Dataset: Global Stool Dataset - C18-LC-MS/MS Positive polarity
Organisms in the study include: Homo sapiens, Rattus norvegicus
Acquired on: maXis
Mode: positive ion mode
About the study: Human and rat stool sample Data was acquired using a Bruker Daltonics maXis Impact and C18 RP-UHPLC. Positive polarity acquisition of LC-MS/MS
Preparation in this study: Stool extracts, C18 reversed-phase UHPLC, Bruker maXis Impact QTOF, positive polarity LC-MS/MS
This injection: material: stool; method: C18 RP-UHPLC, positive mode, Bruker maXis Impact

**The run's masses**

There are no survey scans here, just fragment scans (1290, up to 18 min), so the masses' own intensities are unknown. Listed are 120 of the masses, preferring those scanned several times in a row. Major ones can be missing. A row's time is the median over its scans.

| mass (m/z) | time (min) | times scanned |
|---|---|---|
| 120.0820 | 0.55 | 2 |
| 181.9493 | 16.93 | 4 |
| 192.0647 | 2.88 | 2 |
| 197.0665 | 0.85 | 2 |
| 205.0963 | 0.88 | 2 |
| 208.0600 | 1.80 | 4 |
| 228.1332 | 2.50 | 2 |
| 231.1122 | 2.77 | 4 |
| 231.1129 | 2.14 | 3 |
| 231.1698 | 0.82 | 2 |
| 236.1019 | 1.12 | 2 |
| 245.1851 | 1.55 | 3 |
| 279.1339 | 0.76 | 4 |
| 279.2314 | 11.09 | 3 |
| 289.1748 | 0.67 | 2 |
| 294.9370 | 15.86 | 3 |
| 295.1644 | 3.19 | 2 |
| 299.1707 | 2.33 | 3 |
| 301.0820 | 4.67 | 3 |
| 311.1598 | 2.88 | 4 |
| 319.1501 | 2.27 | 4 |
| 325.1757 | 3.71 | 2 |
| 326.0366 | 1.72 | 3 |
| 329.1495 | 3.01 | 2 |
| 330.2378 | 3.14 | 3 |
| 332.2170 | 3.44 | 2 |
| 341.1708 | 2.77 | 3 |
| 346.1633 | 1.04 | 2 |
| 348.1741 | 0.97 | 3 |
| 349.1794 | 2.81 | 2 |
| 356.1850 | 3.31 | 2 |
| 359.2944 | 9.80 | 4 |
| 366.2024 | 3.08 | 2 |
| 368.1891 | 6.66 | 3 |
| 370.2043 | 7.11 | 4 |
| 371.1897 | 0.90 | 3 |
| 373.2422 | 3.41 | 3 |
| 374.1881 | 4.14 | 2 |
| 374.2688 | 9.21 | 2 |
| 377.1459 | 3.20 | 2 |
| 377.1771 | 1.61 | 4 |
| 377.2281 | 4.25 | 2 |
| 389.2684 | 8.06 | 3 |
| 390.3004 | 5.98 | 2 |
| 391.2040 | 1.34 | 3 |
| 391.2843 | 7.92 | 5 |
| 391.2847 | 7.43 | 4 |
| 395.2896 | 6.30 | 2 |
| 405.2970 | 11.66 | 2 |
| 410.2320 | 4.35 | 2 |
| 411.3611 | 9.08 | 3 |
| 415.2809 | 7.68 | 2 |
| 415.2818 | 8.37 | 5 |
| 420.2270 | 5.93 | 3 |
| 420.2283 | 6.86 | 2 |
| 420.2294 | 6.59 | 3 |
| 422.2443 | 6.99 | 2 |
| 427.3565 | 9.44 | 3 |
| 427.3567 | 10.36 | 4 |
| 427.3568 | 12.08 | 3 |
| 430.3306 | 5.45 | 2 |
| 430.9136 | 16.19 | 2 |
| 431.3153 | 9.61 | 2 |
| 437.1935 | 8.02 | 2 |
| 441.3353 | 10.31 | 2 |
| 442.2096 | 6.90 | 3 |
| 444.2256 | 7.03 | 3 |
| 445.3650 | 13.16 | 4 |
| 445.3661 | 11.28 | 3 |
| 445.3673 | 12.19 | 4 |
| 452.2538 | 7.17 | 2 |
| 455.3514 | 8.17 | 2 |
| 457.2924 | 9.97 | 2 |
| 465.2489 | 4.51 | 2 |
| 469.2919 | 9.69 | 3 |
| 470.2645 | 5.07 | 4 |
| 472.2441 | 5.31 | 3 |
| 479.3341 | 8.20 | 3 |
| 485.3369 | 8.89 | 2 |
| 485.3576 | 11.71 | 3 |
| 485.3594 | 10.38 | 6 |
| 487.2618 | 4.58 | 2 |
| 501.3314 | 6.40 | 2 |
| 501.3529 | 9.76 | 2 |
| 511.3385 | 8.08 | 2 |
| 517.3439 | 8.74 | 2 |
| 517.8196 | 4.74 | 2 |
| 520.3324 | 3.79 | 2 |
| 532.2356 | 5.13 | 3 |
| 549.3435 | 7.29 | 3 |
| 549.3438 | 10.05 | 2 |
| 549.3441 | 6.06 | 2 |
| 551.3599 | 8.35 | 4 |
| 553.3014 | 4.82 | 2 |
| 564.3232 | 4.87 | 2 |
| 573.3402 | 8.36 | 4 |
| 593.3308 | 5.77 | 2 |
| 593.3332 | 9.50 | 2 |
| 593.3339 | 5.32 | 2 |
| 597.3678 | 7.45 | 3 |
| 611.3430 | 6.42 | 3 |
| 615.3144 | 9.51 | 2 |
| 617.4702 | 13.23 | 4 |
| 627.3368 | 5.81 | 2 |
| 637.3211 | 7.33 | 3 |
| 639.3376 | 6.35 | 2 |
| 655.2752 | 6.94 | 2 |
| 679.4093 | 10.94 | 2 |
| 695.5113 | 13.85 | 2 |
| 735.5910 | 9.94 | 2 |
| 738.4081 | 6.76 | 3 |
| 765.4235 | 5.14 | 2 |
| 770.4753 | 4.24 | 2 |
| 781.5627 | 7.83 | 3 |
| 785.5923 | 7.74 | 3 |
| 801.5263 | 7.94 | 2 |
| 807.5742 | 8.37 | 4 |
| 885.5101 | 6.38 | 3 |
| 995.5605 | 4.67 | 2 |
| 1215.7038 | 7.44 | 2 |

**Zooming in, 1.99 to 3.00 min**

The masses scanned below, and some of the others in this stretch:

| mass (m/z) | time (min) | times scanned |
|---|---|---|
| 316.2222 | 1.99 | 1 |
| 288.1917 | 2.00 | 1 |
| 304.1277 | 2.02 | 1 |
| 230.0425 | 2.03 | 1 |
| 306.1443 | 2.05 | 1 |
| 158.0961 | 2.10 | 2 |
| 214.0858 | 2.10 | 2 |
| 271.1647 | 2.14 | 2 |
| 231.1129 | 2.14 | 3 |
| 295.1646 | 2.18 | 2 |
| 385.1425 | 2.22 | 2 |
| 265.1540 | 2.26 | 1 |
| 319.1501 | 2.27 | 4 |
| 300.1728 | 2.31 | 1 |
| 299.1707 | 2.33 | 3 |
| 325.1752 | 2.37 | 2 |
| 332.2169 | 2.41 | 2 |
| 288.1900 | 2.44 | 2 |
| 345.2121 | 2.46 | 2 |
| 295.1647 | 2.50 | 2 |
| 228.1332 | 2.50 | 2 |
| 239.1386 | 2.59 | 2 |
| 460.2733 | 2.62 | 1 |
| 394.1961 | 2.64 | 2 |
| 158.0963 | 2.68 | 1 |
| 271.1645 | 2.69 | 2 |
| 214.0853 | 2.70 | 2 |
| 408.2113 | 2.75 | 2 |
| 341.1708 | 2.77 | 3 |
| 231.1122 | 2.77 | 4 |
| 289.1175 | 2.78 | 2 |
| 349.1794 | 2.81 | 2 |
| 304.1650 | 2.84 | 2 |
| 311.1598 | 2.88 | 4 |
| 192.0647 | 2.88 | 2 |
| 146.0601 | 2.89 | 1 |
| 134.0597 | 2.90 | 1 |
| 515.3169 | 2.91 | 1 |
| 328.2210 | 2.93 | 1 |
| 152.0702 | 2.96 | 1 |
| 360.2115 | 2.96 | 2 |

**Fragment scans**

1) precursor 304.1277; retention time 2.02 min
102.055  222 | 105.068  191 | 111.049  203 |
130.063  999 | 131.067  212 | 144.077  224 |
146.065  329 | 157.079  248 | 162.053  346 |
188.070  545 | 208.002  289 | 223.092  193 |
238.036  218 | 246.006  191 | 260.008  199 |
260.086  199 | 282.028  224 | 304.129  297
By mass alone: 102.055 C4H8NO2+. No confident formula. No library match.

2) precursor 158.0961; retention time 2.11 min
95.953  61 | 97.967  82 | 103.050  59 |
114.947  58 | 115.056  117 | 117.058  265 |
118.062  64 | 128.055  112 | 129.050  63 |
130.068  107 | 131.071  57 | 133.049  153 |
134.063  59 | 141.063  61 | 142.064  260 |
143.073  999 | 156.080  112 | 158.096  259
Ion C11H12N+, likely [M+H]+ of C11H11N; structure open. A better scan would help confirm this.
Peaks: 158.096: C11H12N+ (precursor); 143.073: C10H9N+•; 142.064: C10H8N+ (CH4 lost); 117.058: C8H7N+•

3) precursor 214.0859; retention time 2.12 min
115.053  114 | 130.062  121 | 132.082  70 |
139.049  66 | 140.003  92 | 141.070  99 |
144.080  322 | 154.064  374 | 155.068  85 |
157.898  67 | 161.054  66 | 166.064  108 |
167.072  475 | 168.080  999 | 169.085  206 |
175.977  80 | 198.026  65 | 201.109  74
Ion C13H12NO2+, likely [M+H]+ of C13H11NO2; structure open.
Peaks: 168.080: C12H10N+ (CH2O2 lost); 167.072: C12H9N+•; 166.064: C12H8N+ (CH4O2 lost); 154.064: C11H8N+ (C2H4O2 lost); 144.080: C10H10N+ (C3H2O2 lost); 141.070: C11H9+ (C2H3NO2 lost); 115.053: C9H7+ (C4H5NO2 lost)
Chance of each structure for C13H11NO2 [M+H]+: 0.05 5-(1H-indol-3-yl)penta-2,4-dienoic acid, O=C(O)C=CC=Cc1c[nH]c2ccccc12; 0.05 2-(3H-pyrrolo[1,2-a]indol-3-yl)acetic acid, O=C(O)CC1C=Cn2c1cc1ccccc12; 0.90 something else

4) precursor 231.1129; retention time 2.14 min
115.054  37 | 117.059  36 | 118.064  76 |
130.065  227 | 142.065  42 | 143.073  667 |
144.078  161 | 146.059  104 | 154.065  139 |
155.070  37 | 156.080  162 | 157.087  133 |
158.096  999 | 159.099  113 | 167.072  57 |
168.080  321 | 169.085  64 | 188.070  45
Level 2: Tetrahydroharman-3-carboxylic acid | C13H14N2O2 | [M+H]+ | CC1NC(C(=O)O)Cc2c1[nH]c1ccccc21. Compound class: Alkaloids and derivatives / Harmala alkaloids.
Peaks: 188.070: C11H10NO2+ (C2H5N lost); 168.080: C12H10N+ (CH5NO2 lost); 158.096: C11H12N+ (C2H3NO2 lost); 157.087: C11H11N+•; 156.080: C11H10N+ (C2H5NO2 lost); 154.065: C11H8N+ (C2H7NO2 lost); 146.059: C9H8NO+ (C4H7NO lost); 143.073: C10H9N+•; 142.065: C10H8N+ (C3H7NO2 lost); 130.065: C9H8N+ indolylmethyl (quinolinium); 118.064: C8H8N+

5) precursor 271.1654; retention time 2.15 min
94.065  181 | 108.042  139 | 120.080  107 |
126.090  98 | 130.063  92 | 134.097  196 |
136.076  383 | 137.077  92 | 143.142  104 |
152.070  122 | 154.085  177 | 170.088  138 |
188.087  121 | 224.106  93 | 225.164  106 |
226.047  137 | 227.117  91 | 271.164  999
Ion formula probably C13H23N2O4+.
Peaks: 271.164: C13H23N2O4+ (precursor); 154.085: C8H12NO2+; 152.070: C8H10NO2+; 143.142: C9H19O+; 136.076: C8H10NO+; 134.097: C9H12N+; 126.090: C7H12NO+; 120.080: C8H10N+; 94.065: C6H8N+

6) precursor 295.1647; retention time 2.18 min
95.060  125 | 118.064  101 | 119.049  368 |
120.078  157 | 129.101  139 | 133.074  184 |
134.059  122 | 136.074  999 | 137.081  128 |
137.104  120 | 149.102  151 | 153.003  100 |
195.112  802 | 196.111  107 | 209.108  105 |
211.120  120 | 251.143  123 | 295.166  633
Ion C15H23N2O4+, likely [M+H]+ of C15H22N2O4; structure open.
Peaks: 295.166: C15H23N2O4+ (precursor); 211.120: C11H17NO3+•; 209.108: C14H13N2+; 196.111: C14H14N+; 195.112: C10H15N2O2+; 137.081: C5H13O4+; 136.074: C8H10NO+; 134.059: C8H8NO+; 129.101: C6H13N2O+; 119.049: C8H7O+; 118.064: C8H8N+; 95.060: C5H7N2+
Chance of each structure for C15H22N2O4 [M+H]+: 0.07 2-(6-aminohexanoylamino)-3-(4-hydroxyphenyl)propanoic acid, NCCCCCC(=O)NC(Cc1ccc(O)cc1)C(=O)O; 0.07 H-Tyr-Ile-OH, CCC(C)C(NC(=O)C(N)Cc1ccc(O)cc1)C(=O)O; 0.06 H-Tyr-Leu-OH, CC(C)CC(NC(=O)C(N)Cc1ccc(O)cc1)C(=O)O; 0.04 H-Leu-Tyr-OH, CC(C)CC(N)C(=O)NC(Cc1ccc(O)cc1)C(=O)O; 0.04 Ile-Tyr, CCC(C)C(N)C(=O)NC(Cc1ccc(O)cc1)C(=O)O; 0.72 something else

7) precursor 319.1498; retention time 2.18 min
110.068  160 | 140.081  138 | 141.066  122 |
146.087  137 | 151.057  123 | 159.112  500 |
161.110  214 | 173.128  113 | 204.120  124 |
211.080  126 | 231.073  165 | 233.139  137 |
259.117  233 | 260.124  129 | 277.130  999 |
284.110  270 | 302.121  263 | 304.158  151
Ion formula probably C14H19N6O3+. A better scan would help confirm this.
Peaks: 277.130: C13H17N4O3+ (CH2N2 lost); 260.124: C13H16N4O2+•; 259.117: C13H15N4O2+ (CH4N2O lost); 233.139: C12H17N4O+ (C2H2N2O2 lost); 231.073: C10H9N5O2+•; 159.112: C7H15N2O2+; 141.066: C6H9N2O2+; 140.081: C6H10N3O+

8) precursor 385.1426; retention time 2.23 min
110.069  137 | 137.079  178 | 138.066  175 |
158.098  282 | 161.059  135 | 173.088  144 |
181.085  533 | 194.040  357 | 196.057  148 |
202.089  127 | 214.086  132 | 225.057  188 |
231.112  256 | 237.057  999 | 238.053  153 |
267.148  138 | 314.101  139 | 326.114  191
No confident formula. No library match.

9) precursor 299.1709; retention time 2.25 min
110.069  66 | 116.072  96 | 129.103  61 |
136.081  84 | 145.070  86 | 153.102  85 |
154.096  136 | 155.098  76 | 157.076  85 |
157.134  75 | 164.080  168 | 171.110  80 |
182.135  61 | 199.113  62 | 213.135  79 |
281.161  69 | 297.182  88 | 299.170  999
Mass differences fit H2O to 281.161. By mass alone: 157.134 C8H17N2O+, 129.103 C6H13N2O+. No confident formula. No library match.

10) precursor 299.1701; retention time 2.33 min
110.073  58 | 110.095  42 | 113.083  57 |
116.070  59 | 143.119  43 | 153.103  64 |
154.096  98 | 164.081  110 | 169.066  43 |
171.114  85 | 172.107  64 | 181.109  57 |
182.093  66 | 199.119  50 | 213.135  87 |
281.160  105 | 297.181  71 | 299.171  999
Mass differences fit H2O to 281.160. By mass alone: 143.119 C7H15N2O+, 116.070 C5H10NO2+. No confident formula. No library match.

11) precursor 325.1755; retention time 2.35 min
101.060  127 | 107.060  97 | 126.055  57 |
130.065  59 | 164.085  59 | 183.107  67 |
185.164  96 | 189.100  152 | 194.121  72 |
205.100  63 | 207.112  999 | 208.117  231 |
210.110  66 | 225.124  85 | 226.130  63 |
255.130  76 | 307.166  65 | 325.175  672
Ion formula probably C16H25N2O5+.
Peaks: 325.175: C16H25N2O5+ (precursor); 307.166: C16H23N2O4+ (H2O lost); 225.124: C11H17N2O3+; 207.112: C11H15N2O2+; 189.100: C11H13N2O+; 185.164: C10H21N2O+; 130.065: C9H8N+; 126.055: C6H8NO2+; 107.060: C6H7N2+; 101.060: C5H9O2+

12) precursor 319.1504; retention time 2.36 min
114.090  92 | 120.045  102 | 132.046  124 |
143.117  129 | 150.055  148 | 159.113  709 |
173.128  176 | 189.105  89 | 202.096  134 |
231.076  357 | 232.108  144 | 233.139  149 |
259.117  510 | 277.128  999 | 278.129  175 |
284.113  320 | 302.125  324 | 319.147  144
Ion formula probably C14H19N6O3+.
Peaks: 319.147: C14H19N6O3+ (precursor); 302.125: C14H16N5O3+ (NH3 lost); 284.113: C14H14N5O2+ (H2O + NH3 lost); 277.128: C13H17N4O3+ (CH2N2 lost); 259.117: C13H15N4O2+ (CH4N2O lost); 233.139: C12H17N4O+ (C2H2N2O2 lost); 232.108: C12H14N3O2+ (C2H5N3O lost); 231.076: C12H11N2O3+ (C2H8N4 lost); 159.113: C7H15N2O2+; 150.055: C8H8NO2+; 143.117: C7H15N2O+

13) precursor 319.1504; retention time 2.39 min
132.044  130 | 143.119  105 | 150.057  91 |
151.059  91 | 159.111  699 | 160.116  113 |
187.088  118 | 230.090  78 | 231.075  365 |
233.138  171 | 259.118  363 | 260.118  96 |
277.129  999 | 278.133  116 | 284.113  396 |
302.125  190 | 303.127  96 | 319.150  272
Ion formula probably C14H19N6O3+.
Peaks: 319.150: C14H19N6O3+ (precursor); 302.125: C14H16N5O3+ (NH3 lost); 284.113: C14H14N5O2+ (H2O + NH3 lost); 277.129: C13H17N4O3+ (CH2N2 lost); 259.118: C13H15N4O2+ (CH4N2O lost); 233.138: C12H17N4O+ (C2H2N2O2 lost); 231.075: C12H11N2O3+ (C2H8N4 lost); 143.119: C7H15N2O+; 132.044: C8H6NO+

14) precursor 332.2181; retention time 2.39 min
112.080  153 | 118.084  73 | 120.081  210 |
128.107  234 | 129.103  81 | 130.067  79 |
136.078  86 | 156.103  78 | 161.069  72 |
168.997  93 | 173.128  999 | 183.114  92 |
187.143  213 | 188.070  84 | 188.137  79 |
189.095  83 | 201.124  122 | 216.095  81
Ion formula probably C15H30N3O5+.
Peaks: 201.124: C9H17N2O3+; 187.143: C9H19N2O2+; 173.128: C8H17N2O2+; 129.103: C6H13N2O+; 128.107: C7H14NO+; 120.081: C8H10N+
Chance of each structure for C15H29N3O5 [M+H]+: 0.14 Thr-Val-Leu, CC(C)CC(NC(=O)C(NC(=O)C(N)C(C)O)C(C)C)C(=O)O; 0.11 Thr-Val-Ile, CCC(C)C(NC(=O)C(NC(=O)C(N)C(C)O)C(C)C)C(=O)O; 0.08 Ser-Ile-Ile, CCC(C)C(NC(=O)C(NC(=O)C(N)CO)C(C)CC)C(=O)O; 0.03 Ser-Ile-Leu, CCC(C)C(NC(=O)C(N)CO)C(=O)NC(CC(C)C)C(=O)O; 0.64 something else

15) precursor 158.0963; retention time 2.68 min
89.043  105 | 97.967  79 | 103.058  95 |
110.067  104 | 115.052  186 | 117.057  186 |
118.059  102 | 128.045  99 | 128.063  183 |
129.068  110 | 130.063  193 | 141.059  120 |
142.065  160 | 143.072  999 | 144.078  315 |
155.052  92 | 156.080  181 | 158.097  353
Ion C11H12N+, likely [M+H]+ of C11H11N; structure open. A better scan would help confirm this.
Peaks: 158.097: C11H12N+ (precursor); 143.072: C10H9N+•; 142.065: C10H8N+ (CH4 lost); 128.063: C10H8+•; 117.057: C8H7N+•
Chance of each structure: 0.08 2,6-Dimethylquinoline, Cc1ccc2nc(C)ccc2c1 as [M+H]+; 0.03 3-[(E)-prop-1-enyl]-1H-indole, CC=Cc1c[nH]c2ccccc12 as [M+H]+; 0.03 1,6-dimethylquinolin-1-ium, Cc1ccc2c(ccc[n+]2C)c1 as [M]+; 0.86 something else

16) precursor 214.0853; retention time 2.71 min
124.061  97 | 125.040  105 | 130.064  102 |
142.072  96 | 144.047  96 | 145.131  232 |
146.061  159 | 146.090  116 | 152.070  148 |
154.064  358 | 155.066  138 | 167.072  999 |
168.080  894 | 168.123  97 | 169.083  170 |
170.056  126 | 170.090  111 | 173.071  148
Ion C13H12NO2+, likely [M+H]+ of C13H11NO2; structure open.
Peaks: 168.080: C12H10N+ (CH2O2 lost); 167.072: C12H9N+•; 154.064: C11H8N+ (C2H4O2 lost); 146.061: C9H8NO+ (C4H4O lost)

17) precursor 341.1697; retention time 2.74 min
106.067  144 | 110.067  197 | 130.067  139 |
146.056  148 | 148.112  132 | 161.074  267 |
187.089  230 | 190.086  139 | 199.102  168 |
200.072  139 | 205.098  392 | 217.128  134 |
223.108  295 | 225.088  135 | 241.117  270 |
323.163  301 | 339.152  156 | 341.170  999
The ion is C16H25N2O6+. A better scan would help confirm this.

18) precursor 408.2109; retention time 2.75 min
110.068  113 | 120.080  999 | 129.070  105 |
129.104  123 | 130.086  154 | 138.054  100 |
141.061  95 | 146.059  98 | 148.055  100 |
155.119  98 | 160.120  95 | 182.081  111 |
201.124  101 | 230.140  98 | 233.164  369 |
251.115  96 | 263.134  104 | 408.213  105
By mass alone: 129.070 C10H9+, 120.080 C8H10N+. No confident formula. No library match.

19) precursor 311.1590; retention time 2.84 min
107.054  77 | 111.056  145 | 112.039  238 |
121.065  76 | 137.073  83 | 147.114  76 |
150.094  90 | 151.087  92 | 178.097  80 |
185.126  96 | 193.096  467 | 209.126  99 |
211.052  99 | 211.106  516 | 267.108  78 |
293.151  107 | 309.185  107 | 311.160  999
By mass alone: 121.065 C8H9O+, 112.039 C5H6NO2+, 111.056 C5H7N2O+. No confident formula. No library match.

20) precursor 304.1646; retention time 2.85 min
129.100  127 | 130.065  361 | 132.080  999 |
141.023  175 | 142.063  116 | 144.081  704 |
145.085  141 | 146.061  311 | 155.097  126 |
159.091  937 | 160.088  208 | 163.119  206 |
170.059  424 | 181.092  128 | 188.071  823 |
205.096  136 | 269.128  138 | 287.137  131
[M+H]+ of C16H21N3O3; a weak lead is Val-trp, CC(C)C(N)C(=O)NC(Cc1c[nH]c2ccccc12)C(=O)O or something close to it. Likely class: Carboxylic acids and derivatives.
Peaks: 287.137: C16H19N2O3+ (NH3 lost); 269.128: C16H17N2O2+ (H2O + NH3 lost); 205.096: C11H13N2O2+ (C5H9NO lost); 188.071: C11H10NO2+; 170.059: C11H8NO+; 160.088: C11H12O+•; 159.091: C10H11N2+; 144.081: C10H10N+; 132.080: C9H10N+; 130.065: C9H8N+
Chance of each structure for C16H21N3O3 [M+H]+: 0.29 Val-trp, CC(C)C(N)C(=O)NC(Cc1c[nH]c2ccccc12)C(=O)O; 0.06 2-(2-aminopentanoylamino)-3-(1H-indol-3-yl)propanoic acid, CCCC(N)C(=O)NC(Cc1c[nH]c2ccccc12)C(=O)O; 0.05 tryptophylvaline, CC(C)C(NC(=O)C(N)Cc1c[nH]c2ccccc12)C(=O)O; 0.60 something else

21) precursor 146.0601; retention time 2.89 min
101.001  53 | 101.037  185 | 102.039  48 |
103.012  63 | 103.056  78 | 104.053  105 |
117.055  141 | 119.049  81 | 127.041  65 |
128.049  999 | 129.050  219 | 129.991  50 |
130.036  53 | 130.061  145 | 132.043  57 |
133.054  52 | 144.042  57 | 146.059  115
The ion is C9H8NO+. May be an in-source fragment.
Peaks: 146.059: C9H8NO+ (precursor); 132.043: C8H6NO+ (CH2 lost); 128.049: C9H6N+ (H2O lost); 119.049: C8H7O+ (HCN lost)

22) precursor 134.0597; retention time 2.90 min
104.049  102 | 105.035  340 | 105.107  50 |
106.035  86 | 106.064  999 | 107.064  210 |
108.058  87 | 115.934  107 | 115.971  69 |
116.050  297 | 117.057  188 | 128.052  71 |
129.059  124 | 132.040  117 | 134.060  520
Ion C8H8NO+, likely [M+H]+ of C8H7NO; structure open. Likely class: Indoles and derivatives. A better scan would help confirm this.
Peaks: 134.060: C8H8NO+ (precursor); 117.057: C8H7N+•; 116.050: C8H6N+ (H2O lost); 106.064: C7H8N+ (CO lost); 104.049: C7H6N+ (CH2O lost)
Chance of each structure for C8H7NO [M+H]+: 0.16 2-Oxindole, O=C1Cc2ccccc2N1; 0.04 3-hydroxyindole, Oc1c[nH]c2ccccc12; 0.80 something else

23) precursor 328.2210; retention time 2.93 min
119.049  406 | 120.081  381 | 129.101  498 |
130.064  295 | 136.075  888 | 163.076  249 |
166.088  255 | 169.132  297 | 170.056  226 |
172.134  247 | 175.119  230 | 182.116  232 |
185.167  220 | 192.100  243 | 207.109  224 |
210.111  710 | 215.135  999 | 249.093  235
Ion C16H30N3O4+, likely [M+H]+ of C16H29N3O4; structure open. A better scan would help confirm this.
Peaks: 210.111: C11H16NO3+; 172.134: C9H18NO2+; 170.056: C6H8N3O3+; 163.076: C10H11O2+; 136.075: C8H10NO+; 130.064: C9H8N+; 129.101: C6H13N2O+; 120.081: C8H10N+; 119.049: C8H7O+
Chance of each structure for C16H29N3O4 [M+H]+: 0.35 Ile-Pro-Val, CCC(C)C(N)C(=O)N1CCCC1C(=O)NC(C(=O)O)C(C)C; 0.04 Leu-Pro-Val, CC(C)CC(N)C(=O)N1CCCC1C(=O)NC(C(=O)O)C(C)C; 0.61 something else

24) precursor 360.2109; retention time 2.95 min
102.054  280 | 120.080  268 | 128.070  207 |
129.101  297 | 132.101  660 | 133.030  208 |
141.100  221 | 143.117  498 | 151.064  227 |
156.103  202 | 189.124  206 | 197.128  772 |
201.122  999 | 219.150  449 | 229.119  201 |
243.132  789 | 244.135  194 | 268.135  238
Ion formula probably C16H30N3O6+. A better scan would help confirm this.
Peaks: 243.132: C11H19N2O4+; 229.119: C10H17N2O4+; 219.150: C13H19N2O+; 201.122: C9H17N2O3+; 197.128: C10H17N2O2+; 189.124: C8H17N2O3+; 143.117: C7H15N2O+; 132.101: C6H14NO2+; 128.070: C6H10NO2+; 120.080: C8H10N+; 102.054: C4H8NO2+

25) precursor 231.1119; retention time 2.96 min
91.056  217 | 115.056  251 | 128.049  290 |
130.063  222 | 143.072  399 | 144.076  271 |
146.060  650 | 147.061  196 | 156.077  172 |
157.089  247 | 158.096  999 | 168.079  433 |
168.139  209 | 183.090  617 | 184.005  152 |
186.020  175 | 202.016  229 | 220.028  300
The ion is C13H15N2O2+.

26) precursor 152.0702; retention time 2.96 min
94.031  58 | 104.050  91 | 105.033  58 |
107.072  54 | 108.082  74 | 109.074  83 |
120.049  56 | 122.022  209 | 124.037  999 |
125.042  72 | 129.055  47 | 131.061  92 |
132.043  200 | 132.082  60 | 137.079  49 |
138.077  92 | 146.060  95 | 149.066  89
The ion is C8H10NO2+. Much of the strong signal is not assigned to this ion.

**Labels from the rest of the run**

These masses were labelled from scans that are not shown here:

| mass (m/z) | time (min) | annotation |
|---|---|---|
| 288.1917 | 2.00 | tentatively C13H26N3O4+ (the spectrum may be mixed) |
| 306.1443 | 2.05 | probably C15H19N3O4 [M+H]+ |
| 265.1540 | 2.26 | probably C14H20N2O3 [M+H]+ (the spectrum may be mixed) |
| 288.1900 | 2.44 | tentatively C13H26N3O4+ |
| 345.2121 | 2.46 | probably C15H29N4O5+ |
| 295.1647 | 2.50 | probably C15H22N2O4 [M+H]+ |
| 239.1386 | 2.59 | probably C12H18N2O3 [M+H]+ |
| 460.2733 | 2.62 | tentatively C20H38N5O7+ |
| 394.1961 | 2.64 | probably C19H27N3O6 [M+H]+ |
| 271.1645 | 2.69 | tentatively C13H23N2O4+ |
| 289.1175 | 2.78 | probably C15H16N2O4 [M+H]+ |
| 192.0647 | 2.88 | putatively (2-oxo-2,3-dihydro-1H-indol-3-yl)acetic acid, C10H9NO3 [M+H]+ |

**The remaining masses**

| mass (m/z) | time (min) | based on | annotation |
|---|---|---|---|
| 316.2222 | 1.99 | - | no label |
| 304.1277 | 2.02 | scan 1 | no label |
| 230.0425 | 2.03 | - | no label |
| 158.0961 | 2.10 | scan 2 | probably C11H11N [M+H]+ |
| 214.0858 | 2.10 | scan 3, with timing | probably [M+H-NH3]+ of the molecule that gives 231.1129 (putatively Tetrahydroharman-3-carboxylic acid) |
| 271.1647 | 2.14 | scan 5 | tentatively C13H23N2O4+ |
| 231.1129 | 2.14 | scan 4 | putatively Tetrahydroharman-3-carboxylic acid, C13H14N2O2 [M+H]+ |
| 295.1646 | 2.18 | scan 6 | probably C15H22N2O4 [M+H]+ |
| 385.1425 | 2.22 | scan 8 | no label |
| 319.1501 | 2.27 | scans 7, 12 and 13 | tentatively C14H19N6O3+ |
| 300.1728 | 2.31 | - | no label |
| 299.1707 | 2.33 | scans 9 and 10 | no label |
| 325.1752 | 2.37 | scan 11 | tentatively C16H25N2O5+ |
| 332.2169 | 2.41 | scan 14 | tentatively C15H30N3O5+ |
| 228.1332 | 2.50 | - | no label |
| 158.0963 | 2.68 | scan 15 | probably C11H11N [M+H]+ |
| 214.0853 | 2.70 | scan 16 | probably C13H11NO2 [M+H]+ |
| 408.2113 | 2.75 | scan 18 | no label |
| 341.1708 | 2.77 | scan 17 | probably C16H25N2O6+ |
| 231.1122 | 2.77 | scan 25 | probably C13H15N2O2+ |
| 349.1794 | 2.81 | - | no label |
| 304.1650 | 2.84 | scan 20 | tentatively Val-trp or an isomer, C16H21N3O3 [M+H]+ |
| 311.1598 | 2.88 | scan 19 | no label |
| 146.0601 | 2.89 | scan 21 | C9H8NO+ |
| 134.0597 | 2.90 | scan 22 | probably C8H7NO [M+H]+ |
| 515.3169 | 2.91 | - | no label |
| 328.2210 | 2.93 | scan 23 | probably C16H29N3O4 [M+H]+ |
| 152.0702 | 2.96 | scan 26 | probably C8H10NO2+ (the spectrum may be mixed) |
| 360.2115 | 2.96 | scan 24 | tentatively C16H30N3O6+ |

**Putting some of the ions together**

- At 2.14 min, 2 masses probably come from one molecule, putatively Tetrahydroharman-3-carboxylic acid (C13H14N2O2): 231.1129 [M+H]+ and 214.0858 [M+H-NH3]+.